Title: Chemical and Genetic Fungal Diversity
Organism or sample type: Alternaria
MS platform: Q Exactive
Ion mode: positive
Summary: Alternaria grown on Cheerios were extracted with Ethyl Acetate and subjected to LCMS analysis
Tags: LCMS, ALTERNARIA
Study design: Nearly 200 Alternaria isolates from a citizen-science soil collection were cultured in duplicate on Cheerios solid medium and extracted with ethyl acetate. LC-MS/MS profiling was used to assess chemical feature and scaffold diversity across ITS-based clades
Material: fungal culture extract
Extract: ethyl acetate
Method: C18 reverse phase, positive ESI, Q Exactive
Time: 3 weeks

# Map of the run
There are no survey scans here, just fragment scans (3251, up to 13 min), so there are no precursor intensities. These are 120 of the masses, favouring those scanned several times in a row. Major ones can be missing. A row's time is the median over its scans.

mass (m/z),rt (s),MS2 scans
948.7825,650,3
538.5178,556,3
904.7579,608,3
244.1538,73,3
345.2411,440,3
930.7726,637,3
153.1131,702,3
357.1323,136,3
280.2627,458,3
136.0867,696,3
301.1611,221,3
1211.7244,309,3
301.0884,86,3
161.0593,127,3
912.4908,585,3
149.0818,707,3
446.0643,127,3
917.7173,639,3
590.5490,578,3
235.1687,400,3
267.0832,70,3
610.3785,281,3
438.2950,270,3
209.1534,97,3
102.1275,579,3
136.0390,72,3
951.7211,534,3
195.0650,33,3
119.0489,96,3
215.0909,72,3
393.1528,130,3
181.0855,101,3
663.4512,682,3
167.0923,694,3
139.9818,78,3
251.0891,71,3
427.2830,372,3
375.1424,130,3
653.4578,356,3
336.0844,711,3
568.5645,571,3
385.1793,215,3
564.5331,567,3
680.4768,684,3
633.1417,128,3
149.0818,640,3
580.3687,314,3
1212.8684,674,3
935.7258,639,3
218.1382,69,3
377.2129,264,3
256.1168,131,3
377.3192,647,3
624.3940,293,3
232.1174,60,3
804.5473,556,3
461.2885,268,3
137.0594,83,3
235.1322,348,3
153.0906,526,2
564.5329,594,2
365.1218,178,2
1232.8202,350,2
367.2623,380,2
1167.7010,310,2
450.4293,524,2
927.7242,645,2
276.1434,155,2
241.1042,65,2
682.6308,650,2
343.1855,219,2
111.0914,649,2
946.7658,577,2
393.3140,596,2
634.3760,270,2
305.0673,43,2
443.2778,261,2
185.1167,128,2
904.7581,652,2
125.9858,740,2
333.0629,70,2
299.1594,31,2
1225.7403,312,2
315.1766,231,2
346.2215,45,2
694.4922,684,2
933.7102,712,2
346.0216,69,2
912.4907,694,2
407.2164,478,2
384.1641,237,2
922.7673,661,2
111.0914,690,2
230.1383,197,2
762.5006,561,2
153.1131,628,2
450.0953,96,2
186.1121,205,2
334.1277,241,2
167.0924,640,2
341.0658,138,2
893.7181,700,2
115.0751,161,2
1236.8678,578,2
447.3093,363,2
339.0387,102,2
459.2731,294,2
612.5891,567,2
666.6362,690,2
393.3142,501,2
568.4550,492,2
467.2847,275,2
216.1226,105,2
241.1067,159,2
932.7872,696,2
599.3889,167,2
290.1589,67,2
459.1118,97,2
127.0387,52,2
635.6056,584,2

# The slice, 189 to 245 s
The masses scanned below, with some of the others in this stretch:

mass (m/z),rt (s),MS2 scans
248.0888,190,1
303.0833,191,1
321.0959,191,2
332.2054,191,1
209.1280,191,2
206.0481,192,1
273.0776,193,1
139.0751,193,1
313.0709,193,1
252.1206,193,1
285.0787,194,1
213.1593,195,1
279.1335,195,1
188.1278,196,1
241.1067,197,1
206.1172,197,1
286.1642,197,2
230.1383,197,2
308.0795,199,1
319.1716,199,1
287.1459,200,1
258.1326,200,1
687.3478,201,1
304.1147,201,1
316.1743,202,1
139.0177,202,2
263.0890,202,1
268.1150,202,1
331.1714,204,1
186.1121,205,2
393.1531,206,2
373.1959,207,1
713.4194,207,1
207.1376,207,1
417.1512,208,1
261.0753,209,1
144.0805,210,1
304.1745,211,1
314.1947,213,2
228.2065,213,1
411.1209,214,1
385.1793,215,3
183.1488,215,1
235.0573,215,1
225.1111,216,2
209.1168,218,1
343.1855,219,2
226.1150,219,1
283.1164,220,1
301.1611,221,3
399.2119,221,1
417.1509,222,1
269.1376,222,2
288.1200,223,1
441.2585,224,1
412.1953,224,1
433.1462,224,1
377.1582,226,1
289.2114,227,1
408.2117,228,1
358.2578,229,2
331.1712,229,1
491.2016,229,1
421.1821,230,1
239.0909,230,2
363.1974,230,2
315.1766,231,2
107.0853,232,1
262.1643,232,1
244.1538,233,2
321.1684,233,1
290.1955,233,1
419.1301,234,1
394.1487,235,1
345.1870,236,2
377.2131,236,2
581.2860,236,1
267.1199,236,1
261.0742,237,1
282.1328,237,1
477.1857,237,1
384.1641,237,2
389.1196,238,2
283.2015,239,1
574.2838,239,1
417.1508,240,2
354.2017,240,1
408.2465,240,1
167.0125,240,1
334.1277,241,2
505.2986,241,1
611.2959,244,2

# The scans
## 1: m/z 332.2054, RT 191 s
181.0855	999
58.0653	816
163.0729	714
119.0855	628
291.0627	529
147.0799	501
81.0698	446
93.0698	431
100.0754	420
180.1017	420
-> Ion formula probably C16H30NO6+. This scan alone may not settle the call.
Assigned peaks: m/z 81.0698 C6H9+; m/z 93.0698 C7H9+; m/z 119.0855 C9H11+; m/z 147.0799 C10H11O+; m/z 180.1017 C10H14NO2+; m/z 181.0855 C10H13O3+

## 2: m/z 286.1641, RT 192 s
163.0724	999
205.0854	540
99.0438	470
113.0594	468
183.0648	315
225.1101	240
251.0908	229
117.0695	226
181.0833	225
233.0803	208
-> Ion C14H24NO5+, likely [M+NH4]+ of C14H20O5; structure open.
Assigned peaks: m/z 99.0438 C5H7O2+ loss of C9H17NO3; m/z 113.0594 C6H9O2+ loss of C8H15NO3; m/z 117.0695 C9H9+; m/z 183.0648 C9H11O4+ loss of C5H13NO; m/z 205.0854 C12H13O3+

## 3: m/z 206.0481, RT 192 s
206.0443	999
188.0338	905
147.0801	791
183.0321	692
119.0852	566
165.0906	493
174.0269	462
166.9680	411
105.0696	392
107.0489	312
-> Unknown.

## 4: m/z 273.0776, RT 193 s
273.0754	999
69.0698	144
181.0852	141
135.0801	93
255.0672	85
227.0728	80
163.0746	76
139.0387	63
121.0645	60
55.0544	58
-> Mass differences fit H2O to 255.0672, CH2O2 to 227.0728. Ranked ion formulas (unconfirmed): C12H17O5S+ 0.53. The first would be C12H16O5S as [M+H]+. Assuming C12H17O5S+: assigned product ions: 255.0672 C12H15O4S+, 227.0728 C11H15O3S+, 181.0852 C10H13O3+, 163.0746 C10H11O2+, 139.0387 C7H7O3+, 135.0801 C9H11O+, 121.0645 C8H9O+, 69.0698 C5H9+, 55.0544 C4H7+.

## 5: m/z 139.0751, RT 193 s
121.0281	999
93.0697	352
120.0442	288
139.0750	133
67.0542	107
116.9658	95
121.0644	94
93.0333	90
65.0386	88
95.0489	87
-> The ion is C8H11O2+. Some main peaks are unassigned, so the spectrum may be mixed.

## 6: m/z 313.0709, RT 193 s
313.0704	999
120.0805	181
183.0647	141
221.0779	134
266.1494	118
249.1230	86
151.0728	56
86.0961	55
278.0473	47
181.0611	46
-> Small ions: 120.0805 C8H10N+, 86.0961 C5H12N+. Commonly read as 120.0805 (phenylalanine immonium), 86.0961 (leucine or isoleucine immonium), though other structures fit.

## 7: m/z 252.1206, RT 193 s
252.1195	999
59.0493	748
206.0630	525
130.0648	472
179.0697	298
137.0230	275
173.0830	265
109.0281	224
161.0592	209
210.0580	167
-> Ion formula probably C11H19NNaO4+. This scan alone may not settle the call.
Assigned peaks: m/z 59.0493 C3H7O+ loss of C8H12NNaO3; m/z 109.0281 C6H5O2+; m/z 130.0648 C9H8N+; m/z 137.0230 C7H5O3+; m/z 161.0592 C10H9O2+; m/z 179.0697 C10H11O3+; m/z 252.1195 C11H19NNaO4+ (precursor)

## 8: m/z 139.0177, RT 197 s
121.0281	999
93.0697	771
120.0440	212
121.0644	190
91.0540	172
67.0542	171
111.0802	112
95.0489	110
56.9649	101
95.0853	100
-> No annotation.

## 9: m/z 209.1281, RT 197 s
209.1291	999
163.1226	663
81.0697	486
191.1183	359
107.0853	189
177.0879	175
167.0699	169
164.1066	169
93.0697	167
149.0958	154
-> The ion is C11H17N2O2+. This scan alone may not settle the call.
Assigned peaks: m/z 81.0697 C6H9+ loss of C5H8N2O2; m/z 93.0697 C7H9+ loss of C4H8N2O2; m/z 107.0853 C8H11+ loss of C3H6N2O2; m/z 149.0958 C10H13O+ loss of CH4N2O; m/z 163.1226 C10H15N2+ loss of CH2O2; m/z 164.1066 C10H14NO+ loss of CH3NO; m/z 191.1183 C11H15N2O+ loss of H2O; m/z 209.1291 C11H17N2O2+ (precursor)

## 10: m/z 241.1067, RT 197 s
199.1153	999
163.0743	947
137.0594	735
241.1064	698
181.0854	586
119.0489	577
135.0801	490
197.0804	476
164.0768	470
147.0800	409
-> Ion C12H17O5+, likely [M+H]+ of C12H16O5; structure open.
Assigned peaks: m/z 119.0489 C8H7O+ loss of C4H10O4; m/z 135.0801 C9H11O+ loss of C3H6O4; m/z 137.0594 C8H9O2+ loss of C4H8O3; m/z 147.0800 C10H11O+ loss of C2H6O4; m/z 163.0743 C10H11O2+ loss of C2H6O3; m/z 181.0854 C10H13O3+ loss of C2H4O2; m/z 197.0804 C10H13O4+ loss of C2H4O; m/z 241.1064 C12H17O5+ (precursor)

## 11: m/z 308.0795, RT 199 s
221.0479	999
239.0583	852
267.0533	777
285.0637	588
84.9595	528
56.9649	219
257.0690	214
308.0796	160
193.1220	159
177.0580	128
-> Likely calcium adduct ion: CaC13H18NO5+.

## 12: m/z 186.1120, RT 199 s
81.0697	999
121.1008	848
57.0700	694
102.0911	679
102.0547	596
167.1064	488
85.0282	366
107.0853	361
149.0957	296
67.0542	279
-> Ion C9H16NO3+, likely [M+H]+ of C9H15NO3; structure open. This scan alone may not settle the call.
Ranked candidates for C9H15NO3 [M+H]+: 0.06 CC(=O)CC(=O)NC(=O)CC(C)C (in silico); 0.05 2-methyl-N-(3-oxobutanoyl)butanamide, CCC(C)C(=O)NC(=O)CC(C)=O; 0.04 N-(3-oxobutanoyl)pentanamide, CCCCC(=O)NC(=O)CC(C)=O; 0.85 something else
Assigned peaks: m/z 57.0700 C4H9+ loss of C5H7NO3; m/z 67.0542 C5H7+ loss of C4H9NO3; m/z 81.0697 C6H9+ loss of C3H7NO3; m/z 85.0282 C4H5O2+ loss of C5H11NO; m/z 102.0547 C4H8NO2+ loss of C5H8O; m/z 102.0911 C5H12NO+ loss of C4H4O2; m/z 107.0853 C8H11+ loss of CH5NO3

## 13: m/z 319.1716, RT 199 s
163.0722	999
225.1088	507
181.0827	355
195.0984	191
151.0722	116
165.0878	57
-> [M+H]+ of C11H22N6O5; a weak lead is COCN(CO)c1nc(NCO)nc(N(COC)COC)n1 or something close to it.
Ranked candidates for C11H22N6O5 [M+H]+: 0.30 COCN(CO)c1nc(NCO)nc(N(COC)COC)n1; 0.24 COCNc1nc(N(CO)COC)nc(N(CO)COC)n1; 0.46 something else
Assigned peaks: m/z 163.0722 C6H7N6+; m/z 165.0878 C6H9N6+; m/z 225.1088 C8H13N6O2+

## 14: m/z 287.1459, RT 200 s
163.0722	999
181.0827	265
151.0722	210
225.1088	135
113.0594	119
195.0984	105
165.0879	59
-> Ranked ion formulas (unconfirmed): C12H24NaO6+ 0.11.

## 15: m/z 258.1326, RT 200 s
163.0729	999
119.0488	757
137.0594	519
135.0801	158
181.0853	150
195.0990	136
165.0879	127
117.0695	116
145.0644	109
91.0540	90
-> Elutes with scan 10, and together they fit one molecule, C12H16O5, as [M+H]+ there and [M+NH4]+ here. So this ion is probably C12H20NO5+.
Ranked candidates for C12H16O5 [M+NH4]+: 0.10 Modiolide F, CC(=O)OC1C=CC(=O)OC(C)CC(O)C=C1; 0.90 something else
Assigned peaks: m/z 91.0540 C7H7+ loss of C5H13NO5; m/z 117.0695 C9H9+; m/z 119.0488 C8H7O+; m/z 135.0801 C9H11O+ loss of C3H9NO4; m/z 137.0594 C8H9O2+ loss of C4H11NO3; m/z 145.0644 C10H9O+; m/z 181.0853 C10H13O3+ loss of C2H7NO2

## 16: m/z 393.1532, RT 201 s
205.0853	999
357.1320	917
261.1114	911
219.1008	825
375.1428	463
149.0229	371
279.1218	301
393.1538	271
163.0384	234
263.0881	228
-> Ion formula probably C20H25O8+.
Assigned peaks: m/z 149.0229 C8H5O3+; m/z 163.0384 C9H7O3+; m/z 205.0853 C12H13O3+ loss of C8H12O5; m/z 219.1008 C13H15O3+ loss of C7H10O5; m/z 261.1114 C15H17O4+ loss of C5H8O4; m/z 279.1218 C15H19O5+ loss of C5H6O3; m/z 357.1320 C20H21O6+ loss of 2 H2O; m/z 375.1428 C20H23O7+ loss of H2O; m/z 393.1538 C20H25O8+ (precursor)

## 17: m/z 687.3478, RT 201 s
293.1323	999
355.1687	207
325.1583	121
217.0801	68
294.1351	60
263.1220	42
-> Ion formula probably C24H48N12NaO10+. This ion alone may not settle the call.
Assigned peaks: m/z 217.0801 C7H10N6NaO+; m/z 263.1220 C9H16N6NaO2+

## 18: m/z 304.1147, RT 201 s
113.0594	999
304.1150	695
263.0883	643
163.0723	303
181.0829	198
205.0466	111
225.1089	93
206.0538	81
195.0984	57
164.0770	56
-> Ion C14H19NNaO5+, likely [M+Na]+ of C14H19NO5; structure open.
Assigned peaks: m/z 113.0594 C6H9O2+ loss of C8H10NNaO3; m/z 163.0723 C8H12NaO2+ loss of C6H7NO3; m/z 181.0829 C8H14NaO3+ loss of C6H5NO2; m/z 195.0984 C9H16NaO3+ loss of C5H3NO2; m/z 205.0466 C9H10NaO4+ loss of C5H9NO; m/z 263.0883 C12H16NaO5+ loss of C2H3N; m/z 304.1150 C14H19NNaO5+ (precursor)

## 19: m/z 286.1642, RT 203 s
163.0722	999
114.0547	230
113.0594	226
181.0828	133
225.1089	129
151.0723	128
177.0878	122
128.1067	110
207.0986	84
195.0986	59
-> The ion is C14H24NO5+. This scan alone may not settle the call. Some main peaks are unassigned, so the spectrum may be mixed.

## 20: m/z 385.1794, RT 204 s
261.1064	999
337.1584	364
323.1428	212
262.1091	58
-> Ion formula probably C13H26N6NaO6+.
Ranked candidates for C13H26N6O6 [M+Na]+: 0.32 COCN(COC)c1nc(N(CO)CO)nc(N(COC)COC)n1; 0.12 COCN(CO)c1nc(N(CO)COC)nc(N(COC)COC)n1; 0.56 something else
Assigned peaks: m/z 261.1064 C8H15N5O5+•; m/z 323.1428 C11H20N6NaO4+ loss of C2H6O2; m/z 337.1584 C12H22N6NaO4+ loss of CH4O2

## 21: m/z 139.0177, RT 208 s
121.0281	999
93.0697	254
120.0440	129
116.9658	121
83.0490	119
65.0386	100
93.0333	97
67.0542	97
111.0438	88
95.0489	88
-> Small ions: 65.0386 C5H5+.

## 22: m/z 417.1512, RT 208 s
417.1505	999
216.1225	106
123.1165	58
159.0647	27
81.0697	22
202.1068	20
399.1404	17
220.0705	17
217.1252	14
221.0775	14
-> Ion C20H26NaO8+, likely [M+Na]+ of C20H26O8; structure open. This ion alone may not settle the call.
Assigned peaks: m/z 81.0697 C6H9+; m/z 123.1165 C9H15+; m/z 159.0647 C7H11O4+; m/z 220.0705 C10H13NaO4+•; m/z 221.0775 C10H14NaO4+ loss of C10H12O4; m/z 399.1404 C20H24NaO7+ loss of H2O; m/z 417.1505 C20H26NaO8+ (precursor)

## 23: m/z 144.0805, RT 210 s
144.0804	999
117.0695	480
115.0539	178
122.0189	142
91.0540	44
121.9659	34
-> The ion is C10H10N+.
Assigned peaks: m/z 91.0540 C7H7+ loss of C3H3N; m/z 115.0539 C9H7+ loss of CH3N; m/z 117.0695 C9H9+ loss of HCN; m/z 144.0804 C10H10N+ (precursor)

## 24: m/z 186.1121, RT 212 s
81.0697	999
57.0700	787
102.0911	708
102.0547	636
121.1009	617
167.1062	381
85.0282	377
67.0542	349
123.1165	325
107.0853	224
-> Ion C9H16NO3+, likely [M+H]+ of C9H15NO3; structure open.
Ranked candidates for C9H15NO3 [M+H]+: 0.07 CC(=O)CC(=O)NC(=O)CC(C)C (in silico); 0.06 2-methyl-N-(3-oxobutanoyl)butanamide, CCC(C)C(=O)NC(=O)CC(C)=O; 0.04 N-(3-oxobutanoyl)pentanamide, CCCCC(=O)NC(=O)CC(C)=O; 0.83 something else
Assigned peaks: m/z 57.0700 C4H9+ loss of C5H7NO3; m/z 67.0542 C5H7+ loss of C4H9NO3; m/z 81.0697 C6H9+ loss of C3H7NO3; m/z 85.0282 C4H5O2+ loss of C5H11NO; m/z 102.0547 C4H8NO2+ loss of C5H8O; m/z 102.0911 C5H12NO+ loss of C4H4O2; m/z 107.0853 C8H11+ loss of CH5NO3

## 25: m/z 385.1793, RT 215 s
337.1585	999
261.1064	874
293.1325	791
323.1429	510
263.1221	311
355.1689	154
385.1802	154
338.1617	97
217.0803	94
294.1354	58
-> Ion formula probably C13H26N6NaO6+.
Ranked candidates for C13H26N6O6 [M+Na]+: 0.32 COCN(COC)c1nc(N(CO)CO)nc(N(COC)COC)n1; 0.12 COCN(CO)c1nc(N(CO)COC)nc(N(COC)COC)n1; 0.56 something else
Assigned peaks: m/z 293.1325 C10H18N6NaO3+ loss of C3H8O3; m/z 323.1429 C11H20N6NaO4+ loss of C2H6O2; m/z 337.1585 C12H22N6NaO4+ loss of CH4O2; m/z 355.1689 C12H24N6NaO5+ loss of CH2O; m/z 385.1802 C13H26N6NaO6+ (precursor)

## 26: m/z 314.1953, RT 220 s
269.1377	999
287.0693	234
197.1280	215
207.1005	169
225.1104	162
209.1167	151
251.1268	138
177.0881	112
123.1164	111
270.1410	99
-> Ion C16H28NO5+, likely [M+NH4]+ of C16H24O5; structure open.
Assigned peaks: m/z 123.1164 C9H15+ loss of C7H13NO5; m/z 209.1167 C12H17O3+ loss of C4H11NO2; m/z 251.1268 C14H19O4+; m/z 269.1377 C14H21O5+ loss of C2H7N

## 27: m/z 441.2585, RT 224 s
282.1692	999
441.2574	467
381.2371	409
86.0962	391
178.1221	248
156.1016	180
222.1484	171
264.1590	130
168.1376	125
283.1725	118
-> Level 4: C22H36N2O7 | [M+H]+.
Assigned peaks: m/z 86.0962 C5H12N+; m/z 156.1016 C8H14NO2+; m/z 168.1376 C10H18NO+; m/z 178.1221 C11H16NO+; m/z 222.1484 C13H20NO2+; m/z 264.1590 C15H22NO3+ loss of C7H15NO4; m/z 282.1692 C15H24NO4+ loss of C7H13NO3; m/z 381.2371 C20H33N2O5+ loss of C2H4O2; m/z 441.2574 C22H37N2O7+ (precursor)

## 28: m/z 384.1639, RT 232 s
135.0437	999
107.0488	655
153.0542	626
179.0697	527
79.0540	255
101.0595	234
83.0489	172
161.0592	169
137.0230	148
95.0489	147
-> Ion C18H26NO8+, likely [M+NH4]+ of C18H22O8; structure open.
Assigned peaks: m/z 79.0540 C6H7+; m/z 83.0489 C5H7O+; m/z 95.0489 C6H7O+; m/z 101.0595 C5H9O2+; m/z 107.0488 C7H7O+; m/z 135.0437 C8H7O2+; m/z 137.0230 C7H5O3+; m/z 153.0542 C8H9O3+; m/z 161.0592 C10H9O2+; m/z 179.0697 C10H11O3+

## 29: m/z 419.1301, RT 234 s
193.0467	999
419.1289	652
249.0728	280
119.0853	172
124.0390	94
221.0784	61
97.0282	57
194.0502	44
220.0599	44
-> Ion C19H24NaO9+, likely [M+Na]+ of C19H24O9; structure open.
Assigned peaks: m/z 97.0282 C5H5O2+; m/z 119.0853 C9H11+; m/z 193.0467 C8H10NaO4+; m/z 221.0784 C10H14NaO4+ loss of C9H10O5; m/z 249.0728 C11H14NaO5+ loss of C8H10O4; m/z 419.1289 C19H24NaO9+ (precursor)

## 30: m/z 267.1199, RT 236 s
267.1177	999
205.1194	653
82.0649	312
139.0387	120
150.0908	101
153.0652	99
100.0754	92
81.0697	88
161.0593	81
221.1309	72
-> Small ions: 150.0908 C9H12NO+, 100.0754 C5H10NO+, 82.0649 C5H8N+, 81.0697 C6H9+.

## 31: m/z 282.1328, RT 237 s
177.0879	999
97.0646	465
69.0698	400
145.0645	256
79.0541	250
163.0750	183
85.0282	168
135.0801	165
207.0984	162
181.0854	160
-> The ion is C14H20NO5+.
Assigned peaks: m/z 69.0698 C5H9+; m/z 79.0541 C6H7+; m/z 85.0282 C4H5O2+ loss of C10H15NO3; m/z 97.0646 C6H9O+ loss of C8H11NO4; m/z 135.0801 C9H11O+ loss of C5H9NO4; m/z 145.0645 C10H9O+ loss of C4H11NO4; m/z 163.0750 C10H11O2+ loss of C4H9NO3; m/z 181.0854 C10H13O3+ loss of C4H7NO2

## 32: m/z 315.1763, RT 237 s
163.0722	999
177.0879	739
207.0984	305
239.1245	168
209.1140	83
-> Ion formula probably C12H23N6O4+. This ion alone may not settle the call.
Assigned peaks: m/z 163.0722 C6H7N6+; m/z 209.1140 C8H13N6O+ loss of C4H10O3; m/z 239.1245 C9H15N6O2+ loss of C3H8O2

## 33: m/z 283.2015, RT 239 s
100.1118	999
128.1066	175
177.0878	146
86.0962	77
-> Small ions: 128.1066 C7H14NO+, 100.1118 C6H14N+, 86.0962 C5H12N+. Ranked ion formulas (unconfirmed): C15H27N2O3+ 0.32.

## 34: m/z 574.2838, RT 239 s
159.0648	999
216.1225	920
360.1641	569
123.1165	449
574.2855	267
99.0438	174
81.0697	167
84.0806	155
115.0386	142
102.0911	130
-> Ion formula probably C27H44NO12+.
Assigned peaks: m/z 81.0697 C6H9+; m/z 84.0806 C5H10N+; m/z 99.0438 C5H7O2+; m/z 102.0911 C5H12NO+; m/z 115.0386 C5H7O3+; m/z 123.1165 C9H15+; m/z 159.0648 C7H11O4+; m/z 216.1225 C10H18NO4+; m/z 360.1641 C16H26NO8+; m/z 574.2855 C27H44NO12+ (precursor)

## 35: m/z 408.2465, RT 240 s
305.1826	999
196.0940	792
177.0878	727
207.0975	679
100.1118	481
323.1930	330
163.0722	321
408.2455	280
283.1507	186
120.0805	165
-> Ion C19H35N3NaO5+, likely [M+Na]+ of C19H35N3O5; structure open. Class: Carboxylic acids and derivatives. This scan alone may not settle the call.
Assigned peaks: m/z 100.1118 C6H14N+; m/z 120.0805 C8H10N+; m/z 163.0722 C8H12NaO2+; m/z 177.0878 C9H14NaO2+; m/z 196.0940 C8H15NNaO3+; m/z 207.0975 C7H15N2O5+; m/z 283.1507 C13H24NaO5+ loss of C6H11N3; m/z 305.1826 C15H26N2NaO3+ loss of C4H9NO2; m/z 323.1930 C15H28N2NaO4+ loss of C4H7NO; m/z 408.2455 C19H35N3NaO5+ (precursor)

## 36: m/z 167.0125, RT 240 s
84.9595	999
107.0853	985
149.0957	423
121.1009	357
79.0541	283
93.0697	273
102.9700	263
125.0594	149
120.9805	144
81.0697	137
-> Likely calcium adduct ion: CaC5H7N2O2+. This scan alone may not settle the call.

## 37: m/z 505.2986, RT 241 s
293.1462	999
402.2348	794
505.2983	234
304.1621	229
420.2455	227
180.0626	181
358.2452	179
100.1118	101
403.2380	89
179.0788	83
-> Ion C24H42N4NaO6+, likely [M+Na]+ of C24H42N4O6; structure open.
Ranked candidates for C24H42N4O6 [M+Na]+: 0.13 CCC(C)C(NC(=O)C1CCCN1C(C)=O)C(=O)N(C)C(C(=O)N(C)C(C)C(=O)O)C(C)CC (in silico); 0.87 something else
Assigned peaks: m/z 100.1118 C6H14N+; m/z 179.0788 C7H12N2NaO2+; m/z 180.0626 C7H11NNaO3+; m/z 293.1462 C13H22N2NaO4+; m/z 304.1621 C14H23N3NaO3+; m/z 358.2452 C19H33N3NaO2+ loss of C5H9NO4; m/z 402.2348 C20H33N3NaO4+ loss of C4H9NO2; m/z 420.2455 C20H35N3NaO5+ loss of C4H7NO; m/z 505.2983 C24H42N4NaO6+ (precursor)

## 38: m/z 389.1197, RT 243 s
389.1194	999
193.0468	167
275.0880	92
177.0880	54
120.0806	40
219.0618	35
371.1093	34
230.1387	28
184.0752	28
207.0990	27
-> Appears at about the same time as scan 28, and together they fit one molecule, C18H22O8, as [M+NH4]+ there and [M+Na]+ here. Going by this scan only: Mass differences fit H2O to 371.1093. Small ions: 120.0806 C8H10N+. Commonly read as 120.0806 (phenylalanine immonium), though other structures fit.

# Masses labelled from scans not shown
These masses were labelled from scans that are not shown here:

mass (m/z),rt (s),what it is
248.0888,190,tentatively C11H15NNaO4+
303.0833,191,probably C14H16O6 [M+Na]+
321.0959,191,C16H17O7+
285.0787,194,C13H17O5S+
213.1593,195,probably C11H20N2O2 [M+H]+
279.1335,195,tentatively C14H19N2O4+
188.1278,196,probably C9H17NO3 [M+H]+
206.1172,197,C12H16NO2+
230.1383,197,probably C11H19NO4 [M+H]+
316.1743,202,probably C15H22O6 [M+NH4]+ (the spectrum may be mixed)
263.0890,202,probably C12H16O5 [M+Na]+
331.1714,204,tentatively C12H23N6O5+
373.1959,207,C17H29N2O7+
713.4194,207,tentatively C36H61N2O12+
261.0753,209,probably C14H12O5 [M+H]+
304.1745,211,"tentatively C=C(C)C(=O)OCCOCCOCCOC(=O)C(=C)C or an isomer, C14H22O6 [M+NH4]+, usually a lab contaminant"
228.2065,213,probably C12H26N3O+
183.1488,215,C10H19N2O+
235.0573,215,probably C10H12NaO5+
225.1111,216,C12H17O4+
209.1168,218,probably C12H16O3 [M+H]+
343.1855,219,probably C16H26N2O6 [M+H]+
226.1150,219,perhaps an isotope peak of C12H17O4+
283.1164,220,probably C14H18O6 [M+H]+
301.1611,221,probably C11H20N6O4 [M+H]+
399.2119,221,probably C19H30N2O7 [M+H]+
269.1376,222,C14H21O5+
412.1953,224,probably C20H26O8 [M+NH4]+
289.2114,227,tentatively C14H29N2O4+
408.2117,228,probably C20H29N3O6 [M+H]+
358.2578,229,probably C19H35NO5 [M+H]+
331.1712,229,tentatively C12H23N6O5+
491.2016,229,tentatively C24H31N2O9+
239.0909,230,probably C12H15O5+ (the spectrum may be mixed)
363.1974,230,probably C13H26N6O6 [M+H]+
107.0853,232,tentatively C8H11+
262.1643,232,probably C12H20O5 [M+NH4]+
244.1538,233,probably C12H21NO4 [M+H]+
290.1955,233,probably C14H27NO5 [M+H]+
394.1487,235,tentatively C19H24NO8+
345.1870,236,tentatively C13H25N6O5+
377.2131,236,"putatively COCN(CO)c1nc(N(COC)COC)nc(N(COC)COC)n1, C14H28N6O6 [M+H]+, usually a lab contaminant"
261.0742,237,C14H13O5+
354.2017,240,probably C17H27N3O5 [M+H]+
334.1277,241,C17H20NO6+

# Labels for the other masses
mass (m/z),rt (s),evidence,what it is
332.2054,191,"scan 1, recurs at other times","tentatively C16H30NO6+ (perhaps background, or a peak's tail)"
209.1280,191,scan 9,probably C11H17N2O2+
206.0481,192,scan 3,unknown
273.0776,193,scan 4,unknown
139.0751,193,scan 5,probably C8H11O2+ (the spectrum may be mixed)
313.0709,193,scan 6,unknown
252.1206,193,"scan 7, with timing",probably [M+Na]+ of the molecule that gives 230.1383 (C11H19NO4)
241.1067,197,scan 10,probably C12H16O5 [M+H]+
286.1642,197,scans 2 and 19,probably C14H20O5 [M+NH4]+
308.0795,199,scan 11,probably a calcium adduct ion
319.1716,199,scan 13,"tentatively COCN(CO)c1nc(NCO)nc(N(COC)COC)n1 or an isomer, C11H22N6O5 [M+H]+, usually a lab contaminant"
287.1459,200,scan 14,unknown
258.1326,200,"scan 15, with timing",probably [M+NH4]+ of the molecule that gives 241.1067 (C12H16O5)
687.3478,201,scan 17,tentatively C24H48N12NaO10+
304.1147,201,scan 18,probably C14H19NO5 [M+Na]+
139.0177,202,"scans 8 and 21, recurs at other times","unknown (perhaps background, or a peak's tail)"
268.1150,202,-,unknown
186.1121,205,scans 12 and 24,probably C9H15NO3 [M+H]+
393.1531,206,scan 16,tentatively C20H25O8+
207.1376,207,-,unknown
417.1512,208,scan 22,probably C20H26O8 [M+Na]+
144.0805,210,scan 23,C10H10N+
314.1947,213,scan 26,probably C16H24O5 [M+NH4]+
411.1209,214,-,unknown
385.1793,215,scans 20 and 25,tentatively C13H26N6NaO6+
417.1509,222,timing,probably [M+Na]+ of the molecule that gives 412.1953 (C20H26O8)
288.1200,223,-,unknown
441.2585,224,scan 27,probably C22H36N2O7 [M+H]+
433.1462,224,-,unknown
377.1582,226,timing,probably [M+H-H2O]+ of the molecule that gives 412.1953 (C20H26O8)
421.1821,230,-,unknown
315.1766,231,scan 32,tentatively C12H23N6O4+
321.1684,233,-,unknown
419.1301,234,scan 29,probably C19H24O9 [M+Na]+
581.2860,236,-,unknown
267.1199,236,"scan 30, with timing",probably [M+Na]+ of the molecule that gives 262.1643 (C12H20O5)
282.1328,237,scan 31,C14H20NO5+
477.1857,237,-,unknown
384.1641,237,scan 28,probably C18H22O8 [M+NH4]+
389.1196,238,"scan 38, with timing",probably [M+Na]+ of the molecule that gives 384.1641 (C18H22O8)
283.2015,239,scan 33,unknown
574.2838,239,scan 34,tentatively C27H44NO12+
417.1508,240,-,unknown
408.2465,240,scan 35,probably C19H35N3O5 [M+Na]+
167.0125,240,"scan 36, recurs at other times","probably a calcium adduct ion (perhaps background, or a peak's tail)"
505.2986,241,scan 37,probably C24H42N4O6 [M+Na]+
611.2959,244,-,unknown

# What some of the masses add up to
- At 197 s, 2 masses probably come from one molecule, C12H16O5: 241.1067 [M+H]+ and 258.1326 [M+NH4]+.
- At 197 s, 2 masses probably come from one molecule, C11H19NO4: 230.1383 [M+H]+ and 252.1206 [M+Na]+.
- At 224 s, 3 masses probably come from one molecule, C20H26O8: 412.1953 [M+NH4]+, 417.1509 [M+Na]+ and 377.1582 [M+H-H2O]+.
- At 232 s, 2 masses probably come from one molecule, C12H20O5: 262.1643 [M+NH4]+ and 267.1199 [M+Na]+.
- At 237 s, 2 masses probably come from one molecule, C18H22O8: 384.1641 [M+NH4]+ and 389.1196 [M+Na]+.